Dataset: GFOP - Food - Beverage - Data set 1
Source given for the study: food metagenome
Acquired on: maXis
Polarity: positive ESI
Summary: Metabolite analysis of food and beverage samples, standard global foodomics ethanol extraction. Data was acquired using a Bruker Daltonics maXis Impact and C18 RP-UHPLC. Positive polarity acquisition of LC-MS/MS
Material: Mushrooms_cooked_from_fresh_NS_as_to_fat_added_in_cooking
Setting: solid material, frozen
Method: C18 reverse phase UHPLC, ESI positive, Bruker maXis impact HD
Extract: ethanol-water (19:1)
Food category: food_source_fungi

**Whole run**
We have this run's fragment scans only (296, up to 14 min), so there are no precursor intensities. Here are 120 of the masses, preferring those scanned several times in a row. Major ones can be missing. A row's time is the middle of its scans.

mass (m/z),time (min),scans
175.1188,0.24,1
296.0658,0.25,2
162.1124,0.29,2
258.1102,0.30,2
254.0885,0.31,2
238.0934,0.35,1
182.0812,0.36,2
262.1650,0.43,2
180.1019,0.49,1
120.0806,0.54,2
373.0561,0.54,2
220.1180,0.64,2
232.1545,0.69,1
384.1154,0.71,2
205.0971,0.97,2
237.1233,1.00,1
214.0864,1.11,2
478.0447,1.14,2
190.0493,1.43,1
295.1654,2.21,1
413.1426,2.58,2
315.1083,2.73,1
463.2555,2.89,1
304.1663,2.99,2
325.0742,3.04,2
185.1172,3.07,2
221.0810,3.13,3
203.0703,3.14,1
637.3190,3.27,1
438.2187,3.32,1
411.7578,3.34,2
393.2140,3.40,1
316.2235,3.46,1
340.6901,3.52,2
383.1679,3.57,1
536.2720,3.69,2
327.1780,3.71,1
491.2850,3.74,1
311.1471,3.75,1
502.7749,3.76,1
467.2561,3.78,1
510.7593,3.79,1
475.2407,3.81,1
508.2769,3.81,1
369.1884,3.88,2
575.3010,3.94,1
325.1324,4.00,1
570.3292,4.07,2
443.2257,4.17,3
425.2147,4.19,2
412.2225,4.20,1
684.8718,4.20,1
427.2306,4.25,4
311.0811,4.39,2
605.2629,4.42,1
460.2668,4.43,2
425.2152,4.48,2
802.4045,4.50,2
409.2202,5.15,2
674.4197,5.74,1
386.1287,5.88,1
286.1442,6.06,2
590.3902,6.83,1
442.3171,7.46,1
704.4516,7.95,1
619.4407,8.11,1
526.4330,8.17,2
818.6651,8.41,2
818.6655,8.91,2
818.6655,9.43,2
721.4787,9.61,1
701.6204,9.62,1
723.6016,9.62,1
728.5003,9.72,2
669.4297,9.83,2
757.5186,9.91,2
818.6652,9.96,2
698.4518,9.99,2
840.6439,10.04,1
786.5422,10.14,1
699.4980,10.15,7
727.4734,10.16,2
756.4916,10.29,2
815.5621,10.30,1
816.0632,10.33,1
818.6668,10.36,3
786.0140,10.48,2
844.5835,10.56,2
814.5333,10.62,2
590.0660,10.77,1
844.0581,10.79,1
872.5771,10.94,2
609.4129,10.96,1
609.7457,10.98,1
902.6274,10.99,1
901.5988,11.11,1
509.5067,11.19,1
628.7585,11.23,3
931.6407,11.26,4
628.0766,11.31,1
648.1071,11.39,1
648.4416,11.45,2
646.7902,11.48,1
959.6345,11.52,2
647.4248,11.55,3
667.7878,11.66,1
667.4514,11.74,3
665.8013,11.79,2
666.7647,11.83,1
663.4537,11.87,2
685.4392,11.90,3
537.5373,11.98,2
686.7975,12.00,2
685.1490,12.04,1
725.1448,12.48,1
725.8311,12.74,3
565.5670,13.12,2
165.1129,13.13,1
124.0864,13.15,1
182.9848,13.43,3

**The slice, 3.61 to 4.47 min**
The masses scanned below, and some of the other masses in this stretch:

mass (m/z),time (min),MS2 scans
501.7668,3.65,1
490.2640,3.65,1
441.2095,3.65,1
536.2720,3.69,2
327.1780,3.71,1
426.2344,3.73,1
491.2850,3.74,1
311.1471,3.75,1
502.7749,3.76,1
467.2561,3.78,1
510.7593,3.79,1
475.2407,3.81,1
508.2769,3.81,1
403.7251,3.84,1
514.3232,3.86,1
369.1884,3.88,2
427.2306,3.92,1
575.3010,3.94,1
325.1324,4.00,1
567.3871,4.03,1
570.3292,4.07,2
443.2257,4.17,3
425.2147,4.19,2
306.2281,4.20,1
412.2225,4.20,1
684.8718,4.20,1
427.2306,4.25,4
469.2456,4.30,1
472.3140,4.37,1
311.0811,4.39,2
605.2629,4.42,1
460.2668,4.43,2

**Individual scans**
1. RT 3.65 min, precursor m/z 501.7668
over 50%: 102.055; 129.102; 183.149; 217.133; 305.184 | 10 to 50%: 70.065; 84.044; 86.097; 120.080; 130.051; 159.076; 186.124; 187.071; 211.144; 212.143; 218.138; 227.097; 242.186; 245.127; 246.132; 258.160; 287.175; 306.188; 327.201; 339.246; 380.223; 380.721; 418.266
Small ions: 159.076 C6H11N2O3+, 129.102 C6H13N2O+, 120.080 C8H10N+, 102.055 C4H8NO2+, 86.097 C5H12N+, 84.044 C4H6NO+, 70.065 C4H8N+. Possible markers: 120.080 (phenylalanine immonium), 70.065 (proline immonium).

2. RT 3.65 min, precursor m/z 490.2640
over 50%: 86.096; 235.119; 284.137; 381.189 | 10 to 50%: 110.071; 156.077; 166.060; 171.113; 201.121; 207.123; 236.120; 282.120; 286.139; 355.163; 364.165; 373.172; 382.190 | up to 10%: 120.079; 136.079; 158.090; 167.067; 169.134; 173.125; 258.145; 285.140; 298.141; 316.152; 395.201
Small ions: 110.071 C5H8N3+, 86.096 C5H12N+. Possible markers: 110.071 (histidine immonium), 86.096 (leucine or isoleucine immonium).

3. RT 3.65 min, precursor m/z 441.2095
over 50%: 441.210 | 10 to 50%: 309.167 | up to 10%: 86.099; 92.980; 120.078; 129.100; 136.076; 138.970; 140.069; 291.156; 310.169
Ion formula probably C20H34NaO9+.
Peak assignments:
441.210 precursor
309.167 C15H26NaO5+
291.156 C15H24NaO4+

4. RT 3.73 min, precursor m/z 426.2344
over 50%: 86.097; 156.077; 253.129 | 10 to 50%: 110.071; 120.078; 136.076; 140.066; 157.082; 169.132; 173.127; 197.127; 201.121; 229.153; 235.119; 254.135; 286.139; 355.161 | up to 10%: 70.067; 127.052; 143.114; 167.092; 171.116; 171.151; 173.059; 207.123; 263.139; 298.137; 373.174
Small ions: 167.092 C7H11N4O+, 136.076 C8H10NO+, 110.071 C5H8N3+, 86.097 C5H12N+. Possible markers: 110.071 (histidine immonium), 86.097 (leucine or isoleucine immonium).

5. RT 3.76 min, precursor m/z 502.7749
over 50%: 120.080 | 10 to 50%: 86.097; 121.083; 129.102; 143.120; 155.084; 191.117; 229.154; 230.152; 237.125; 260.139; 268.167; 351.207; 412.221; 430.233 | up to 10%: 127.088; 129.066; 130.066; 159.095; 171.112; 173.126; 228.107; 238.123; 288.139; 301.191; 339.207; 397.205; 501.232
Small ions: 129.102 C6H13N2O+, 129.066 C5H9N2O2+.

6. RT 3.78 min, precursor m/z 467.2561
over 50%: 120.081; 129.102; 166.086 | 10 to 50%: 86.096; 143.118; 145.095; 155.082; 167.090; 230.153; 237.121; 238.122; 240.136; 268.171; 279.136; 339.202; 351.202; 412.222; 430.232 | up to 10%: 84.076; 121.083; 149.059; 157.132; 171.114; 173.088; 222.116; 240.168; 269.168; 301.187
Small ions: 155.082 C7H11N2O2+, 143.118 C7H15N2O+, 129.102 C6H13N2O+, 120.081 C8H10N+, 86.096 C5H12N+. Possible markers: 120.081 (phenylalanine immonium), 86.096 (leucine or isoleucine immonium).

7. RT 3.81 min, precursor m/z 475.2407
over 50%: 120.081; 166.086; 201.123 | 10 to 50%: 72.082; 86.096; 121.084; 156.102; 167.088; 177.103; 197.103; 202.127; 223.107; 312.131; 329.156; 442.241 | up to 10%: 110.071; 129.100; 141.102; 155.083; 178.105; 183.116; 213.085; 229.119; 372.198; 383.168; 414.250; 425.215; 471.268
Small ions: 166.086 C9H12NO2+, 156.102 C8H14NO2+, 141.102 C7H13N2O+, 120.081 C8H10N+, 110.071 C5H8N3+, 86.096 C5H12N+. Possible markers: 120.081 (phenylalanine immonium).

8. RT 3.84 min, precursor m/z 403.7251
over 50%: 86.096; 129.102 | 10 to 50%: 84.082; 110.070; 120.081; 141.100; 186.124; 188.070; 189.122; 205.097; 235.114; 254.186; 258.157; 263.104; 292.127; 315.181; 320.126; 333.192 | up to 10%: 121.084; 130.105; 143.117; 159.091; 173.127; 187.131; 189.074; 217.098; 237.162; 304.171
Small ions: 159.091 C10H11N2+, 143.117 C7H15N2O+, 129.102 C6H13N2O+, 120.081 C8H10N+, 86.096 C5H12N+. Possible markers: 120.081 (phenylalanine immonium), 86.096 (leucine or isoleucine immonium).

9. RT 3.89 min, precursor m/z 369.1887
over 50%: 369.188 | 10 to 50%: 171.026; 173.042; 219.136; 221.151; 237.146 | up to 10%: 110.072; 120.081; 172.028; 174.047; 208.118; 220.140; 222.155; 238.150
Losses from the precursor: C5H8O4 to 237.146. Tentative formulas, best first: C17H30NaO7+ 0.43.

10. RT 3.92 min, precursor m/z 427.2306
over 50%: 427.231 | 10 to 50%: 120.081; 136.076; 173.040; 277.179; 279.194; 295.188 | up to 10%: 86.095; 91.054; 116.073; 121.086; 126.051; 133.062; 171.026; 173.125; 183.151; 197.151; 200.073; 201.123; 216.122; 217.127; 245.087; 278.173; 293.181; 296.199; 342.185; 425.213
Losses from the precursor: C5H8O4 to 295.188. Small ions: 136.076 C8H10NO+, 91.054 C7H7+. Possible markers: 136.076 (tyrosine immonium).

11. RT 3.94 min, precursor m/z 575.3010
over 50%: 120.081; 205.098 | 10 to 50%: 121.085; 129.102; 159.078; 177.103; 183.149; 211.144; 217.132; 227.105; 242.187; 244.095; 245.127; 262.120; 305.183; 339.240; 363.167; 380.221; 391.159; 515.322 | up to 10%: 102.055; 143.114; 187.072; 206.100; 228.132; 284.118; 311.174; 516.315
Small ions: 129.102 C6H13N2O+, 102.055 C4H8NO2+.

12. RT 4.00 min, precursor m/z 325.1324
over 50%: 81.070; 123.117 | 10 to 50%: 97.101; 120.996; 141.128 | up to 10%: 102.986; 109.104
Ion formula probably C12H22NO9+. The selected precursor is its M+1 isotope peak.

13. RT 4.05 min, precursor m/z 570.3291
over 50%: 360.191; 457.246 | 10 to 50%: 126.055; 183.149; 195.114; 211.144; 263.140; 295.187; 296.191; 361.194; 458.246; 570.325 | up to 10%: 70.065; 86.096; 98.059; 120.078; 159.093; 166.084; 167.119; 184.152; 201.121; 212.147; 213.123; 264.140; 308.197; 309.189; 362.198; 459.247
Likely formula C30H43N5O6 ([M+H]+, ion C30H44N5O6+). Likely class: Polypeptides.
Peak assignments:
570.325 precursor
360.191 C19H26N3O4+
295.187 C12H27N2O6+
263.140 C14H19N2O3+
211.144 C11H19N2O2+
183.149 C10H19N2O+
126.055 C6H8NO2+
98.059 C5H8NO+
86.096 C5H12N+
70.065 C4H8N+

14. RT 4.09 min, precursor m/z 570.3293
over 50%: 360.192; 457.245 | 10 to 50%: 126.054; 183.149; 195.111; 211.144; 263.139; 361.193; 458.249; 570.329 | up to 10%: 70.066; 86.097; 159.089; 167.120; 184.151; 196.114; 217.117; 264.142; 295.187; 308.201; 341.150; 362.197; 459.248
Likely formula C30H43N5O6 ([M+H]+, ion C30H44N5O6+). Likely class: Polypeptides.
Peak assignments:
570.329 precursor
457.245 C24H33N4O5+
360.192 C19H26N3O4+
295.187 C12H27N2O6+
263.139 C14H19N2O3+
211.144 C11H19N2O2+
183.149 C10H19N2O+
126.054 C6H8NO2+
86.097 C5H12N+
70.066 C4H8N+

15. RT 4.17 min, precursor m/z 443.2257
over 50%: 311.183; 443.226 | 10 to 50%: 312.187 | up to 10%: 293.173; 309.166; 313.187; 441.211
Ion formula probably C22H35O9+. A better scan would help confirm this.

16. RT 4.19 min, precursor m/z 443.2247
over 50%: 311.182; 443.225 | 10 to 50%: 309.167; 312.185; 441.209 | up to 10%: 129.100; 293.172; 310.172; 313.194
Ion formula probably C20H36NaO9+. This ion alone may not settle the call.
Peak assignments:
443.225 precursor
311.182 C15H28NaO5+
309.167 C15H26NaO5+
293.172 C15H26NaO4+

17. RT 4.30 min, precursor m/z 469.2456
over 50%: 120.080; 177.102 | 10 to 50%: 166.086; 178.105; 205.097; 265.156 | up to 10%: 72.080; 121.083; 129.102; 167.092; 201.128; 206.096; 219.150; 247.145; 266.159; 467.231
Likely formula C25H32N4O5 ([M+H]+, ion C25H33N4O5+). Likely class: Polypeptides.
Peak assignments:
205.097 C11H13N2O2+
177.102 C10H13N2O+
166.086 C9H12NO2+
120.080 C8H10N+
Possible structures for C25H32N4O5 [M+H]+ (probability):
CC(C)C(N)C(=O)NCC(=O)NC(Cc1ccccc1)C(=O)NC(Cc1ccccc1)C(=O)O: 45%
CCCC(N)C(=O)NCC(=O)NC(Cc1ccccc1)C(=O)NC(Cc1ccccc1)C(=O)O: 9%
something else: 46%

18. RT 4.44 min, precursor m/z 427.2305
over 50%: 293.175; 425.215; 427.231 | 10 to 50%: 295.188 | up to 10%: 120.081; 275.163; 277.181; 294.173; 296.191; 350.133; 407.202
Losses from the precursor: C5H8O4 to 295.188. Small ions: 120.081 C8H10N+.

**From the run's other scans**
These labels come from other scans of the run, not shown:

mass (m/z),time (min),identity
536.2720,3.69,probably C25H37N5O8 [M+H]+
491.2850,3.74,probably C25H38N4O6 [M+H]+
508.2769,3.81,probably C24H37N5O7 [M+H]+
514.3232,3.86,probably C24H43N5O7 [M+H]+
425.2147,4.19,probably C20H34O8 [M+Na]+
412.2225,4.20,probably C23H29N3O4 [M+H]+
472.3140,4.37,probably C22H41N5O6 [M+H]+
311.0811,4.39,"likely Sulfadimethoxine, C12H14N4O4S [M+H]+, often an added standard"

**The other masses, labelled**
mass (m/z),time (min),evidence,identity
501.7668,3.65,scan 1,unlabelled
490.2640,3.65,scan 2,unlabelled
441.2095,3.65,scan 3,tentatively C20H34NaO9+
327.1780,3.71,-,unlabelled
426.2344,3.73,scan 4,unlabelled
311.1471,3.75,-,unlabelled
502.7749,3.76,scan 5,unlabelled
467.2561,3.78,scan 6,unlabelled
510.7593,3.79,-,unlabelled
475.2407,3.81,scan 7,unlabelled
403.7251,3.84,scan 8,unlabelled
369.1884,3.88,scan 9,unlabelled
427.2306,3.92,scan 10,unlabelled
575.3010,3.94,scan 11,unlabelled
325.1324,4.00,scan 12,perhaps an isotope peak of C12H22NO9+
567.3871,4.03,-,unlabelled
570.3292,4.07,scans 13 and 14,probably C30H43N5O6 [M+H]+
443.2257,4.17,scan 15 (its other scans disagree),tentatively C22H35O9+
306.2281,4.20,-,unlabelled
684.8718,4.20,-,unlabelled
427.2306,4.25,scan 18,unlabelled
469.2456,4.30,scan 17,probably C25H32N4O5 [M+H]+
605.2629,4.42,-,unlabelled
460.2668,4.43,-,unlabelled